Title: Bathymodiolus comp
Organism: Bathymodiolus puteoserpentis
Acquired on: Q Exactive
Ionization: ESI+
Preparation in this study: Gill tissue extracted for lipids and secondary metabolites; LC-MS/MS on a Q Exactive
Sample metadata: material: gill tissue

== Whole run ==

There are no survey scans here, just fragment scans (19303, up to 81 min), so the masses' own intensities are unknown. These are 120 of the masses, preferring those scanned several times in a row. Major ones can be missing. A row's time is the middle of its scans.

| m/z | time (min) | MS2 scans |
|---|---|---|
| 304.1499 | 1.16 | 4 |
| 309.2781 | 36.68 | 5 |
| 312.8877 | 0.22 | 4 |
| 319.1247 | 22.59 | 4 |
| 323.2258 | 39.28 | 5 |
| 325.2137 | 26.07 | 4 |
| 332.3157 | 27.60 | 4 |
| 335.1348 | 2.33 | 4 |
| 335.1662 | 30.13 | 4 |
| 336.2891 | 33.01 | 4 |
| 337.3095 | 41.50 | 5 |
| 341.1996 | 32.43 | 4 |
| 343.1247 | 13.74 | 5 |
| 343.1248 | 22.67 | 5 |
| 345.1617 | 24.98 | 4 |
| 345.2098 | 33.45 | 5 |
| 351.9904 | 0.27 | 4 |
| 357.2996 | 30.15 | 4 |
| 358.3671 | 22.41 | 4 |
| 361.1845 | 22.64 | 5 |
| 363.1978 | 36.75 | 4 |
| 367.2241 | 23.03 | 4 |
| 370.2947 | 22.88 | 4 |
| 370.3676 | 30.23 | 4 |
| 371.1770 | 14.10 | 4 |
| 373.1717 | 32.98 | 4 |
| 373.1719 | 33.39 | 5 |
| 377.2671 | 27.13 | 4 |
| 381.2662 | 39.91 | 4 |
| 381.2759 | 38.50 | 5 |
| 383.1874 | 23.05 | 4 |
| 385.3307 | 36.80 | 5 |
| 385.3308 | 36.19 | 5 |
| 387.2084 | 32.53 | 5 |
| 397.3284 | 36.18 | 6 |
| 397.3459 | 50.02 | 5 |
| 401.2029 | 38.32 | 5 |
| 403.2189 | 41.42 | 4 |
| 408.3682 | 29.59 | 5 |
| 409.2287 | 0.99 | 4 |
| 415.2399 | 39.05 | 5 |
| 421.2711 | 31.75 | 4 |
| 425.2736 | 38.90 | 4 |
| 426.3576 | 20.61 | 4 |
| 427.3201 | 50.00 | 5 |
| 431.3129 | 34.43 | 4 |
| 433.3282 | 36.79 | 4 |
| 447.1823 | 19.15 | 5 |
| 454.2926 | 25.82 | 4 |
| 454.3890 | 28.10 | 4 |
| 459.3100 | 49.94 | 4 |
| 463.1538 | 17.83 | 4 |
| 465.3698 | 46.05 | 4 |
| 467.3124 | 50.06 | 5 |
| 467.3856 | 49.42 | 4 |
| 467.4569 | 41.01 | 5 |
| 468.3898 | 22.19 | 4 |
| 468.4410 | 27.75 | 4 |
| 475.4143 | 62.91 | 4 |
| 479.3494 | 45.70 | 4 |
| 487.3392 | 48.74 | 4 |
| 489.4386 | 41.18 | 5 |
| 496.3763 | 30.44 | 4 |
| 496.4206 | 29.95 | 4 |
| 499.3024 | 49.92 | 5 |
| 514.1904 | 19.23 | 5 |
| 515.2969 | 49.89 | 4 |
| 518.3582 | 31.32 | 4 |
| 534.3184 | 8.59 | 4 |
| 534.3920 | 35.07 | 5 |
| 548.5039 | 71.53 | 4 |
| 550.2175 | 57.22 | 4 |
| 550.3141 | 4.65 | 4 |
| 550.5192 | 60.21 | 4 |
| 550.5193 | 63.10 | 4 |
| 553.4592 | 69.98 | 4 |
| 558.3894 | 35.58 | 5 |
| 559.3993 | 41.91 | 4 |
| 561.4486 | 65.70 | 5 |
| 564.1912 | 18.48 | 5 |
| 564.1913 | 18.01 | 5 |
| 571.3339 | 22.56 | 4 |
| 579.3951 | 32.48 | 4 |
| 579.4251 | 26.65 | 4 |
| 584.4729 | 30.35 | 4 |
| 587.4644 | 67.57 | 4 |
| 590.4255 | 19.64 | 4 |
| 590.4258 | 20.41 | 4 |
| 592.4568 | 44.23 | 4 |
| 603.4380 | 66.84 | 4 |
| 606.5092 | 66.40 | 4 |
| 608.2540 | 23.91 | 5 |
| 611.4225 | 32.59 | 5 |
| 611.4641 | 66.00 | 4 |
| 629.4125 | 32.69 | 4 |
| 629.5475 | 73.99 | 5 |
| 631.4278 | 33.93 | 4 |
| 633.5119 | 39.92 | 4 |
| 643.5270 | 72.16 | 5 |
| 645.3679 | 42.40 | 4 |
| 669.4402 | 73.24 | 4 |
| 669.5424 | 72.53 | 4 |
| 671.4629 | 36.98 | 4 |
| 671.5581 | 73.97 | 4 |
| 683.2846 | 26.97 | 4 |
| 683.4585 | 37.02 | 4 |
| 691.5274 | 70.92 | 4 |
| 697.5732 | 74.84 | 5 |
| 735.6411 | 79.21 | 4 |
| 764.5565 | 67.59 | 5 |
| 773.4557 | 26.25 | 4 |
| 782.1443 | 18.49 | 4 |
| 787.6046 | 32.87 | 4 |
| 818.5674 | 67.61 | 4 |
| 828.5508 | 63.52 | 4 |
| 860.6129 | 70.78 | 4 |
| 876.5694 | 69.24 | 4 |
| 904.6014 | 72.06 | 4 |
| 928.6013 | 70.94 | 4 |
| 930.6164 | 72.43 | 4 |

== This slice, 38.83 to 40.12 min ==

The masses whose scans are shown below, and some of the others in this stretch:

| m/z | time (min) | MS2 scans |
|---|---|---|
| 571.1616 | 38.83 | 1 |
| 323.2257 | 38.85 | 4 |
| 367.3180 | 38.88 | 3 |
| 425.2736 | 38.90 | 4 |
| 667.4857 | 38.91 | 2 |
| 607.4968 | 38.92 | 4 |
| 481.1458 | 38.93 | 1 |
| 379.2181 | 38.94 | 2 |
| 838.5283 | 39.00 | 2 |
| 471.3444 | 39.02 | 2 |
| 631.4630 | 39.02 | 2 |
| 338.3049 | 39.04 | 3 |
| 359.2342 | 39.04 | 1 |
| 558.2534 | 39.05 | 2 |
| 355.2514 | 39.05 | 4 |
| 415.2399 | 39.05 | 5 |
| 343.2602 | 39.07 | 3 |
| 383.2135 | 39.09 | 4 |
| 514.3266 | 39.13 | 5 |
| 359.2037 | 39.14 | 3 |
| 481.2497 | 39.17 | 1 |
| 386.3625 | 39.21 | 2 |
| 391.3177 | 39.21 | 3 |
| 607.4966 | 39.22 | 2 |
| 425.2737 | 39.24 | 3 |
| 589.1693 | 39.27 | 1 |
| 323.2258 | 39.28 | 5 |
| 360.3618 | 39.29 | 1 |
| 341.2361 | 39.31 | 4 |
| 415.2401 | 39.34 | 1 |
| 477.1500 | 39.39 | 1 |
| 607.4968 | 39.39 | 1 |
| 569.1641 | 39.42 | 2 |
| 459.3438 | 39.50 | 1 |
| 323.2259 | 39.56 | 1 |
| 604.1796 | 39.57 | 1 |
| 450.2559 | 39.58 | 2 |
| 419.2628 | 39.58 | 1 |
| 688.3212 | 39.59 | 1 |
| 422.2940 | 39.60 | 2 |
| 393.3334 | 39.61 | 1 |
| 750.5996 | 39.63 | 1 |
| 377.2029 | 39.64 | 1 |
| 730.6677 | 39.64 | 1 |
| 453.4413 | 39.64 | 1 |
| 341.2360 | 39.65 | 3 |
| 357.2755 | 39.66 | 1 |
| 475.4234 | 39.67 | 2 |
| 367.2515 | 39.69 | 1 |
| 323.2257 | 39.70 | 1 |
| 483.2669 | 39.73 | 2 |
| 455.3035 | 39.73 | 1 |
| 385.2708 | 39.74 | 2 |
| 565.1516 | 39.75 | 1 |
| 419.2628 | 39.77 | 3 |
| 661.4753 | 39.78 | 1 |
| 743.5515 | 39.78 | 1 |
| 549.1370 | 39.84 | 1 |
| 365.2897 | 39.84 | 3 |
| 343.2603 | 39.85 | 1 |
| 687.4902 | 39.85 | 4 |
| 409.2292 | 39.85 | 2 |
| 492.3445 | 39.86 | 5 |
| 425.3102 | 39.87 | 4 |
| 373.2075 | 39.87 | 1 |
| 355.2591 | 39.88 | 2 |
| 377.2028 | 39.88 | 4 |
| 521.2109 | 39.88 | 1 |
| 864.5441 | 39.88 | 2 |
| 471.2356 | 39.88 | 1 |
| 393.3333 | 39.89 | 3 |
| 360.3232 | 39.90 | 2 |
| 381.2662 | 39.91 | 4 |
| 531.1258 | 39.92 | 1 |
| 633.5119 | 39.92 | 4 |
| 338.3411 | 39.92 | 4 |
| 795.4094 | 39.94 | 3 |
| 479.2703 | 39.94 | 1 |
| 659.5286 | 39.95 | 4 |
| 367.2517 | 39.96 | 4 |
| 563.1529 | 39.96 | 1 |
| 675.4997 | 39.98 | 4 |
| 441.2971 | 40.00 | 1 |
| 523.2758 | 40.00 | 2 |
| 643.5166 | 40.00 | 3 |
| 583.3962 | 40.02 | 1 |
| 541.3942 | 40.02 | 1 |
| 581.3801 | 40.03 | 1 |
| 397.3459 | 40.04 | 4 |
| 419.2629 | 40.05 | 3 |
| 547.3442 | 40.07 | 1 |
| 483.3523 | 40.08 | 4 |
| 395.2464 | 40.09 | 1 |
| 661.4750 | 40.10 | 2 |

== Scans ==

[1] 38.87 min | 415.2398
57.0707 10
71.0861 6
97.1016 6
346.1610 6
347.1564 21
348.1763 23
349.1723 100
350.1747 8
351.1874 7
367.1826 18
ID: By mass alone: 97.1016 C7H13+, 71.0861 C5H11+. Candidate ion formulas, none certain: C15H35N4O9+ 0.16. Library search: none.

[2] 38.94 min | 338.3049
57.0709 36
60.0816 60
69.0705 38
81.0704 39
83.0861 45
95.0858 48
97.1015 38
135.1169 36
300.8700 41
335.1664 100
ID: Composition C21H40NO2+; not identified further. Estimated probability 0.96.
Peak assignments:
  135.1169: C10H15+
  97.1015: C7H13+
  95.0858: C7H11+
  83.0861: C6H11+
  81.0704: C6H9+
  69.0705: C5H9+
  57.0709: C4H9+

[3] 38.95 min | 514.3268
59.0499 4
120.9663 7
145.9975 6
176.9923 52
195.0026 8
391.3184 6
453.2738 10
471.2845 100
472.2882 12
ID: Probably LPE O-20:2, C25H50NO6P, as [M+Na]+. Estimated probability 0.70.
Peak assignments:
  471.2845: C23H45NaO6P+
  453.2738: C23H43NaO5P+
  391.3184: C23H44NaO3+
  195.0026: C3H9NaO6P+
  176.9923: C3H7NaO5P+
  145.9975: C2H6NNaO3P+
  59.0499: C3H7O+

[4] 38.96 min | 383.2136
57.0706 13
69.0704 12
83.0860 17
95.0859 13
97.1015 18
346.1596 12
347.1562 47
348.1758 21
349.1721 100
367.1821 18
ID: By mass alone: 97.1015 C7H13+, 95.0859 C7H11+, 83.0860 C6H11+, 69.0704 C5H9+, 57.0706 C4H9+. Formula: undetermined. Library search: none.

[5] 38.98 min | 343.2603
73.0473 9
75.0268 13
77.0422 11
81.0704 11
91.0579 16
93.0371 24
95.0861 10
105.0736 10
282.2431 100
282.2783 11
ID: Composition C21H36NaO2+; not identified further. This ion alone may not settle the call. Much of the strong signal is not assigned to this ion.

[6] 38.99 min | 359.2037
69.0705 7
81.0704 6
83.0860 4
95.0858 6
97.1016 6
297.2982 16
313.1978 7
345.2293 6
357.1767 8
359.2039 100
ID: Ion formula probably C16H32NaO7+. This spectrum alone may not be enough to confirm it. Estimated probability 0.61.
Peak assignments:
  359.2039: precursor
  97.1016: C7H13+
  95.0858: C7H11+
  83.0860: C6H11+
  81.0704: C6H9+
  69.0705: C5H9+

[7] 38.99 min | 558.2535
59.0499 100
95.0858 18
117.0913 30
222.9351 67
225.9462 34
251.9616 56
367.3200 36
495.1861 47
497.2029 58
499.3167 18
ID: By mass alone: 117.0913 C6H13O2+, 95.0858 C7H11+, 59.0499 C3H7O+. Formula: undetermined. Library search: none.

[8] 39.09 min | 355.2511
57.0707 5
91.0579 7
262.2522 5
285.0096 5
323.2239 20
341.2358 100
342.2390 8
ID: Candidate ion formulas, none certain: C19H36N2O2P+ 0.09. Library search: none.

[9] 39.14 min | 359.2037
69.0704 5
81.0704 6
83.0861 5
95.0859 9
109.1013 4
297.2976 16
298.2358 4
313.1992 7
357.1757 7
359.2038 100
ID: Ion formula probably C16H32NaO7+. This spectrum alone may not be enough to confirm it. Estimated probability 0.61.
Peak assignments:
  359.2038: precursor
  313.1992: C15H30NaO5+
  109.1013: C8H13+
  95.0859: C7H11+
  83.0861: C6H11+
  81.0704: C6H9+
  69.0704: C5H9+

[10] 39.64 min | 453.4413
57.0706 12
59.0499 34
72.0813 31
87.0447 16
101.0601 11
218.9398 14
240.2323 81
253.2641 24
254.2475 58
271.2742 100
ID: Ion C28H57N2O2+, likely [M+H]+ of C28H56N2O2; structure open. Estimated probability 0.93. Class: Fatty Acyls.
Ranked candidates for C28H56N2O2 [M+H]+:
  CCCCCCCCCCCC(=O)NCCCN(C)C(=O)CCCCCCCCCCC (in silico) (0.05)
  N-[4-(dodecanoylamino)butyl]dodecanamide, CCCCCCCCCCCC(=O)NCCCCNC(=O)CCCCCCCCCCC (0.05)
  other (0.90)
Peak assignments:
  271.2742: C16H35N2O+
  253.2641: C16H33N2+
  240.2323: C15H30NO+
  101.0601: C5H9O2+
  87.0447: C4H7O2+
  72.0813: C4H10N+
  59.0499: C3H7O+
  57.0706: C4H9+

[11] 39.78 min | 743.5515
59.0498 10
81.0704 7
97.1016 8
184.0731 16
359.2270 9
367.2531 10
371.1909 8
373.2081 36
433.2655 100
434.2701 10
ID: By mass alone: 97.1016 C7H13+, 81.0704 C6H9+, 59.0498 C3H7O+. Formula: undetermined. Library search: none.

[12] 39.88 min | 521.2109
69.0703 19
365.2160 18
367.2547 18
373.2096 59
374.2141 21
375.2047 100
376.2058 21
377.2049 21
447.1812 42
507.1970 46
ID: By mass alone: 69.0703 C5H9+. Formula: undetermined. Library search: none.

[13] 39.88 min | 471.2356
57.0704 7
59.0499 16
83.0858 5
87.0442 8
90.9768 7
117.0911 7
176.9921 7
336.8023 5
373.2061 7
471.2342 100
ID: By mass alone: 117.0911 C6H13O2+, 87.0442 C4H7O2+, 83.0858 C6H11+, 59.0499 C3H7O+, 57.0704 C4H9+. Formula: undetermined. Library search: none.

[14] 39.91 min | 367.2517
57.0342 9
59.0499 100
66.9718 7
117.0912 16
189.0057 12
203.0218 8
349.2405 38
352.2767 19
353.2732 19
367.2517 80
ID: By mass alone: 117.0912 C6H13O2+, 57.0342 C3H5O+. Formula: undetermined. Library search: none.

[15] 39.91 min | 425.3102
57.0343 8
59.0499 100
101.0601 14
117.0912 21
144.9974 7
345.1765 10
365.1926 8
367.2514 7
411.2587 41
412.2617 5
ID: Likely PPG (7), CC(O)COC(C)COC(C)COC(C)COC(C)COC(C)COC(C)CO or a close isomer (C21H44O8, [M+H]+). Estimated probability 0.85. Class: Organooxygen compounds.
Ranked candidates for C21H44O8 [M+H]+:
  PPG (7), CC(O)COC(C)COC(C)COC(C)COC(C)COC(C)COC(C)CO (0.33)
  CC(O)COCC(C)OCC(C)OCC(C)OCC(C)OCC(C)OCC(C)O (0.06)
  other (0.61)
Peak assignments:
  117.0912: C6H13O2+
  101.0601: C5H9O2+
  59.0499: C3H7O+
  57.0343: C3H5O+

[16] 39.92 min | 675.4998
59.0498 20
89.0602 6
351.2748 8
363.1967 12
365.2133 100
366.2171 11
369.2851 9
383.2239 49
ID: By mass alone: 89.0602 C4H9O2+, 59.0498 C3H7O+. Formula: undetermined. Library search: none.

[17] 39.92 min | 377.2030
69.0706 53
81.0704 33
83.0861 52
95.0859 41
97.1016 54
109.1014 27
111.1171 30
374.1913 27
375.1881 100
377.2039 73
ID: Candidate ion formulas, none certain: C15H29N4O7+ 0.77; C26H30Cl+ 0.22. If right, neutral C15H28N4O7, [M+H]+. Under C15H29N4O7+: assigned ions: 111.1171 C8H15+, 109.1014 C8H13+, 97.1016 C7H13+, 95.0859 C7H11+, 83.0861 C6H11+, 81.0704 C6H9+, 69.0706 C5H9+. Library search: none.

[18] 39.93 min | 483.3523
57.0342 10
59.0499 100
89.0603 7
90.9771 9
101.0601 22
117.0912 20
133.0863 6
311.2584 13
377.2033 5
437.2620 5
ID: Likely PPG (8), CC(O)COC(C)COC(C)COC(C)COC(C)COC(C)COC(C)COC(C)CO or a close isomer (C24H50O9, [M+H]+). Estimated probability 0.81. Class: Organooxygen compounds.
Ranked candidates for C24H50O9 [M+H]+:
  PPG (8), CC(O)COC(C)COC(C)COC(C)COC(C)COC(C)COC(C)COC(C)CO (0.23)
  CC(O)COC(C)COC(C)COC(C)COCC(C)OCC(C)OCC(C)OCC(C)O (0.13)
  other (0.64)
Peak assignments:
  133.0863: C6H13O3+
  117.0912: C6H13O2+
  101.0601: C5H9O2+
  89.0603: C4H9O2+
  59.0499: C3H7O+
  57.0342: C3H5O+

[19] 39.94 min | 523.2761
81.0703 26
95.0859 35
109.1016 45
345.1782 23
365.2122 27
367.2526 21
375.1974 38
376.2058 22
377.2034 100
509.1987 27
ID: By mass alone: 109.1016 C8H13+, 95.0859 C7H11+, 81.0703 C6H9+. Formula: undetermined. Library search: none.

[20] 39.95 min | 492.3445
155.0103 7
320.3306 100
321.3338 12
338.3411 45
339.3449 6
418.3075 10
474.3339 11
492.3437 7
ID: Composition C25H51NO6P+; not identified further.

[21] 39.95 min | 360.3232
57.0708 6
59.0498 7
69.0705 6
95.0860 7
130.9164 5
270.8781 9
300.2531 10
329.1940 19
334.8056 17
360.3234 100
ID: Composition C22H43NNaO+; not identified further. This ion alone may not settle the call.

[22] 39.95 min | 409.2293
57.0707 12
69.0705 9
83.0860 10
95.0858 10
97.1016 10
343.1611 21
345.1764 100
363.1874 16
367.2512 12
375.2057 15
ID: By mass alone: 97.1016 C7H13+, 95.0858 C7H11+, 83.0860 C6H11+, 69.0705 C5H9+. Formula: undetermined. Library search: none.

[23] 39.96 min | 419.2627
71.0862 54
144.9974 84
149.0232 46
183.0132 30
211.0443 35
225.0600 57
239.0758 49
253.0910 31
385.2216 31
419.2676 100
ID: By mass alone: 71.0862 C5H11+. Formula: undetermined. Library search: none.

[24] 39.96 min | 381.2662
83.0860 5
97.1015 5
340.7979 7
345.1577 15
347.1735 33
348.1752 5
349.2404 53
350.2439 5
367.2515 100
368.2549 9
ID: Losses from the precursor: CH4O to 349.2404. By mass alone: 97.1015 C7H13+. Formula: undetermined. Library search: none.

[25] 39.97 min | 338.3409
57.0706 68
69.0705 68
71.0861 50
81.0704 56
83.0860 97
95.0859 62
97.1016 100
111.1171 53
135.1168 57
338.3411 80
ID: Composition C22H44NO+; not identified further. Estimated probability 1.00. Class: Fatty Acyls.
Peak assignments:
  338.3411: precursor
  135.1168: C10H15+
  111.1171: C8H15+
  97.1016: C7H13+
  95.0859: C7H11+
  83.0860: C6H11+
  81.0704: C6H9+
  71.0861: C5H11+
  69.0705: C5H9+
  57.0706: C4H9+

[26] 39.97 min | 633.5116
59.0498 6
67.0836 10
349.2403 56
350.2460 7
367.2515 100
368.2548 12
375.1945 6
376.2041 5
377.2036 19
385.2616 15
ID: By mass alone: 59.0498 C3H7O+. Candidate ion formulas, none certain: C38H70N2O3P+ 0.09. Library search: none.

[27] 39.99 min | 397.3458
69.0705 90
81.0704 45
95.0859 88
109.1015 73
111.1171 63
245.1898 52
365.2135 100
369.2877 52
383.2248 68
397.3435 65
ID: By mass alone: 111.1171 C8H15+, 109.1015 C8H13+, 95.0859 C7H11+, 81.0704 C6H9+, 69.0705 C5H9+. Formula: undetermined. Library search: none.

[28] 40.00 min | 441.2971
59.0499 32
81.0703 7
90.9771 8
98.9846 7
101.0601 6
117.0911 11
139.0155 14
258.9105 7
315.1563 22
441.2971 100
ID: Tentatively Diisononyl phthalate, CC(C)CCCCCCOC(=O)c1ccccc1C(=O)OCCCCCCC(C)C or a related isomer (C26H42O4, [M+Na]+). Estimated probability 0.56.
Peak assignments:
  441.2971: precursor
  117.0911: C6H13O2+
  101.0601: C5H9O2+
  81.0703: C6H9+
  59.0499: C3H7O+

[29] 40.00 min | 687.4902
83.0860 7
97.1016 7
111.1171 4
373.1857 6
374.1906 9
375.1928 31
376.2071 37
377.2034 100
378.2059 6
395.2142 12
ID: By mass alone: 97.1016 C7H13+, 83.0860 C6H11+. Candidate ion formulas, none certain: C35H67N4O9+ 0.31. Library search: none.

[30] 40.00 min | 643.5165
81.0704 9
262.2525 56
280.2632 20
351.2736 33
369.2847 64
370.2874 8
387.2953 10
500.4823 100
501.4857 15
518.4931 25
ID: Tentatively CCCCCCCCCC=CCCC=CC(O)C(COP(=O)(O)CCN)NC(=O)CCCCCCCCCCCCCCC or a related isomer (C36H71N2O5P, [M+H]+).

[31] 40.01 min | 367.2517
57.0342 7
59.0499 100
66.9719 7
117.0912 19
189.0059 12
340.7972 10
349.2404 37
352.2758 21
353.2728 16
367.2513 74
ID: By mass alone: 117.0912 C6H13O2+, 59.0499 C3H7O+, 57.0342 C3H5O+. Formula: undetermined. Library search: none.

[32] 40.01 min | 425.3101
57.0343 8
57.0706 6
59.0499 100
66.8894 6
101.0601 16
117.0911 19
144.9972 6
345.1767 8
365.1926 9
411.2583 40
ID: Likely PPG (7), CC(O)COC(C)COC(C)COC(C)COC(C)COC(C)COC(C)CO or a close isomer (C21H44O8, [M+H]+). Estimated probability 0.85.
Ranked candidates for C21H44O8 [M+H]+:
  PPG (7), CC(O)COC(C)COC(C)COC(C)COC(C)COC(C)COC(C)CO (0.33)
  CC(O)COCC(C)OCC(C)OCC(C)OCC(C)OCC(C)OCC(C)O (0.06)
  other (0.61)
Peak assignments:
  117.0911: C6H13O2+
  101.0601: C5H9O2+
  59.0499: C3H7O+
  57.0706: C4H9+
  57.0343: C3H5O+

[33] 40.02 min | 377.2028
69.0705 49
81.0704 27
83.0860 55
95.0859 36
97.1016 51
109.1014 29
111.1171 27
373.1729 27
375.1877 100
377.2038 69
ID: Candidate ion formulas, none certain: C15H29N4O7+ 0.82; C26H30Cl+ 0.17. If right, neutral C15H28N4O7, [M+H]+. Under C15H29N4O7+: peaks explained: 111.1171 C8H15+, 109.1014 C8H13+, 97.1016 C7H13+, 95.0859 C7H11+, 83.0860 C6H11+, 81.0704 C6H9+, 69.0705 C5H9+. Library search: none.

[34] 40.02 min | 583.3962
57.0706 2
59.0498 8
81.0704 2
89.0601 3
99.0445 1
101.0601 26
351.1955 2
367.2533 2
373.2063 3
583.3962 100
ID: By mass alone: 101.0601 C5H9O2+, 99.0445 C5H7O2+, 89.0601 C4H9O2+, 81.0704 C6H9+, 59.0498 C3H7O+, 57.0706 C4H9+. Formula: undetermined. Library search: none.

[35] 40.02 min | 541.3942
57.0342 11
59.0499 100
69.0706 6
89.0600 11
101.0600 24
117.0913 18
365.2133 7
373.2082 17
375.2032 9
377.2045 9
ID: Likely PPG (9), CC(O)COC(C)COC(C)COC(C)COC(C)COC(C)COC(C)COC(C)COC(C)CO or a close isomer (C27H56O10, [M+H]+). Estimated probability 0.71. Class: Organooxygen compounds.
Ranked candidates for C27H56O10 [M+H]+:
  PPG (9), CC(O)COC(C)COC(C)COC(C)COC(C)COC(C)COC(C)COC(C)COC(C)CO (0.29)
  other (0.71)
Peak assignments:
  373.2082: C15H33O10+
  117.0913: C6H13O2+
  101.0600: C5H9O2+
  89.0600: C4H9O2+
  69.0706: C5H9+
  59.0499: C3H7O+
  57.0342: C3H5O+

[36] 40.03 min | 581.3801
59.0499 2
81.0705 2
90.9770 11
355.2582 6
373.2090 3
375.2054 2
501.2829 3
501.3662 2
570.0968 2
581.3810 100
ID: Ion formula probably C34H54NaO6+. This ion alone may not settle the call.

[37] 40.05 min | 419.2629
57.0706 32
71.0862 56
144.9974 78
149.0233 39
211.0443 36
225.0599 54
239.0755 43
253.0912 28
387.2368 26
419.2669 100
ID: By mass alone: 149.0233 C8H5O3+, 71.0862 C5H11+. Possible markers: 149.0233 (phthalate). Formula: undetermined. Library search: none.

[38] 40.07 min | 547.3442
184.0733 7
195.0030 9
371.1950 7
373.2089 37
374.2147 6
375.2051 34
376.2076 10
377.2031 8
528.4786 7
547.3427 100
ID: Formula: undetermined. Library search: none.

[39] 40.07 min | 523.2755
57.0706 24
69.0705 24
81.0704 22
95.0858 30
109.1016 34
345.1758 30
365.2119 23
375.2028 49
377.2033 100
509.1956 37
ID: Ion formula probably C25H39N4O8+. This spectrum alone may not be enough to confirm it. Estimated probability 0.58.
Peak assignments:
  377.2033: C15H29N4O7+
  109.1016: C8H13+
  95.0858: C7H11+
  81.0704: C6H9+
  69.0705: C5H9+
  57.0706: C4H9+

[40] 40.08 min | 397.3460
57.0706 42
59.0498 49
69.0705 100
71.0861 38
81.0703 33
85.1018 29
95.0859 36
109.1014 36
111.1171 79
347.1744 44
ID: Ion formula probably C28H45O+. Estimated probability 0.86.
Peak assignments:
  111.1171: C8H15+
  109.1014: C8H13+
  95.0859: C7H11+
  85.1018: C6H13+
  81.0703: C6H9+
  71.0861: C5H11+
  69.0705: C5H9+
  59.0498: C3H7O+
  57.0706: C4H9+

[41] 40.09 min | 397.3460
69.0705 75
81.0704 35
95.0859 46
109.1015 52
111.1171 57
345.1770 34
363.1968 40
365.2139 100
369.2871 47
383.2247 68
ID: Composition C28H45O+; not identified further. Estimated probability 1.00. Class: Steroids and steroid derivatives.
Peak assignments:
  111.1171: C8H15+
  109.1015: C8H13+
  95.0859: C7H11+
  81.0704: C6H9+
  69.0705: C5H9+

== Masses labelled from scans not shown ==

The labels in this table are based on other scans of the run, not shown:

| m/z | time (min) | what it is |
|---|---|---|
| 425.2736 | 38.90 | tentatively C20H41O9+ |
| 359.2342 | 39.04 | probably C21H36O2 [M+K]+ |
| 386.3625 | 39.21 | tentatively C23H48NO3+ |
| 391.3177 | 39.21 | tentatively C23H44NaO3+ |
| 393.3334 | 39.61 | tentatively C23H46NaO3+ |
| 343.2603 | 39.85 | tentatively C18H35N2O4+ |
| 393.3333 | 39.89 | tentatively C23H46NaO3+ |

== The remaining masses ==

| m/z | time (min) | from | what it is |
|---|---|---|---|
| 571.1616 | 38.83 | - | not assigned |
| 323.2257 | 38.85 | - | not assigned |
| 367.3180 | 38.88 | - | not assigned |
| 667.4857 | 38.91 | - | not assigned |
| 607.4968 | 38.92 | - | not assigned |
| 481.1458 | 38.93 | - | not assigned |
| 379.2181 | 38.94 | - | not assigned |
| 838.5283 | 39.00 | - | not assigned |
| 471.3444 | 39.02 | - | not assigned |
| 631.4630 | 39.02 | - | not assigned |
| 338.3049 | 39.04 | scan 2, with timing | probably [M+NH4]+ of the molecule that gives 359.2342 (C21H36O2) |
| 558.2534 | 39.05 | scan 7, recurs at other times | not assigned (perhaps background, or a peak's tail) |
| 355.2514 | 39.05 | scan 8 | not assigned |
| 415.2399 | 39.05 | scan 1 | not assigned |
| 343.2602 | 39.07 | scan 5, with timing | probably [M+Na]+ of the molecule that gives 359.2342 (C21H36O2) |
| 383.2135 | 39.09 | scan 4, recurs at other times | not assigned (perhaps background, or a peak's tail) |
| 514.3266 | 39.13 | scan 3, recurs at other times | likely LPE O-20:2, C25H50NO6P [M+Na]+ (perhaps background, or a peak's tail) |
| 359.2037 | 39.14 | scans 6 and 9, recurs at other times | tentatively C16H32NaO7+ (perhaps background, or a peak's tail) |
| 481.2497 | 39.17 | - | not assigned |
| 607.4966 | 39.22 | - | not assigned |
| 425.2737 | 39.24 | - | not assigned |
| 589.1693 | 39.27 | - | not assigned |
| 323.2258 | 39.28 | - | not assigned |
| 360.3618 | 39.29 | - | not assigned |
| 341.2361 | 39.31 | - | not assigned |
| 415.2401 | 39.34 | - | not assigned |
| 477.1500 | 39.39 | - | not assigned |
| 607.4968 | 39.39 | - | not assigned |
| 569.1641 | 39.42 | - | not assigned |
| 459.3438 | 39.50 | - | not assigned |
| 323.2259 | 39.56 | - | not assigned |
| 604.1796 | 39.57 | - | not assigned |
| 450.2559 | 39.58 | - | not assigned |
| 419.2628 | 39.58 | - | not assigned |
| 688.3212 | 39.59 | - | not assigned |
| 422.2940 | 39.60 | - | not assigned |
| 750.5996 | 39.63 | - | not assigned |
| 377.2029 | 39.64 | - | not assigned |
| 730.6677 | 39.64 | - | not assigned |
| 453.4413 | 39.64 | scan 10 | probably C28H56N2O2 [M+H]+ |
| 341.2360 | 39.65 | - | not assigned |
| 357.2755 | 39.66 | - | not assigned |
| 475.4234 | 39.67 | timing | probably [M+Na]+ of the molecule that gives 453.4413 (C28H56N2O2) |
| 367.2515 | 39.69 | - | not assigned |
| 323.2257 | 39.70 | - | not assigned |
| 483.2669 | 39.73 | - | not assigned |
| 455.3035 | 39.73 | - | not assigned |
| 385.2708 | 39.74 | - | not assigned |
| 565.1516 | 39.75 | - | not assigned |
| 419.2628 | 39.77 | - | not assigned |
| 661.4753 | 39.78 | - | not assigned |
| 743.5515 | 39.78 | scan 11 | not assigned |
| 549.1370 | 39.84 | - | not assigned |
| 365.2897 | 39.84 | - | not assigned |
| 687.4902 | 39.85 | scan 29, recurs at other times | not assigned (perhaps background, or a peak's tail) |
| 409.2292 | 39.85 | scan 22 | not assigned |
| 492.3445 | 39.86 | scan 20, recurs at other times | probably C25H51NO6P+ (perhaps background, or a peak's tail) |
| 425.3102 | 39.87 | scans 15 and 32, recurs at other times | likely PPG (7) or an isomer, C21H44O8 [M+H]+, usually a lab contaminant (perhaps background, or a peak's tail) |
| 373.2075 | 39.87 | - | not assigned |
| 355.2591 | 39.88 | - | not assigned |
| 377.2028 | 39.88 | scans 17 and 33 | not assigned |
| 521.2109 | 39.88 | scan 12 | not assigned |
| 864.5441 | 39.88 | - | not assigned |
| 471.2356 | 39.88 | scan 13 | not assigned |
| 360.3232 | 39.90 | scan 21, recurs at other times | probably C22H43NNaO+ (perhaps background, or a peak's tail) |
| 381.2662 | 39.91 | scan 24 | not assigned |
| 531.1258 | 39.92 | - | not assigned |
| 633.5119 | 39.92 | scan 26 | not assigned |
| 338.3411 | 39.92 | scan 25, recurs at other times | C22H44NO+ (perhaps background, or a peak's tail) |
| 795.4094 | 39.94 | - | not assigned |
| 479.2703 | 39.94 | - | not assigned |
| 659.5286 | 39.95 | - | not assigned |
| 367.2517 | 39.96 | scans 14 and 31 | not assigned |
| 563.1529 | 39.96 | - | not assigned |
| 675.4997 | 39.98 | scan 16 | not assigned |
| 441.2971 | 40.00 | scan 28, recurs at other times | tentatively Diisononyl phthalate or an isomer, C26H42O4 [M+Na]+, usually a lab contaminant (perhaps background, or a peak's tail) |
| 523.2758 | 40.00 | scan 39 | tentatively C25H39N4O8+ |
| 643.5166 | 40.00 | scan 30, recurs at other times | tentatively CCCCCCCCCC=CCCC=CC(O)C(COP(=O)(O)CCN)NC(=O)CCCCCCCCCCCCCCC or an isomer, C36H71N2O5P [M+H]+ (perhaps background, or a peak's tail) |
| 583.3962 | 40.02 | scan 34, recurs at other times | not assigned (perhaps background, or a peak's tail) |
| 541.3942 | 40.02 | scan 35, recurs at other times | likely PPG (9) or an isomer, C27H56O10 [M+H]+, usually a lab contaminant (perhaps background, or a peak's tail) |
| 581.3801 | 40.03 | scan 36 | tentatively C34H54NaO6+ |
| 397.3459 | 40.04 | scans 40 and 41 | tentatively C28H45O+ |
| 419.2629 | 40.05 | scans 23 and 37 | not assigned |
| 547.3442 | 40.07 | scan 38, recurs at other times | not assigned (perhaps background, or a peak's tail) |
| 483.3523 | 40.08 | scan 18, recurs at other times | likely PPG (8) or an isomer, C24H50O9 [M+H]+, usually a lab contaminant (perhaps background, or a peak's tail) |
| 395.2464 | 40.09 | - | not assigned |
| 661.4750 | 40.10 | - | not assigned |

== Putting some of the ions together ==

- At 39.04 min, 3 masses probably come from one molecule, C21H36O2: 359.2342 [M+K]+, 343.2602 [M+Na]+ and 338.3049 [M+NH4]+.
- At 39.64 min, 2 masses probably come from one molecule, C28H56N2O2: 453.4413 [M+H]+ and 475.4234 [M+Na]+.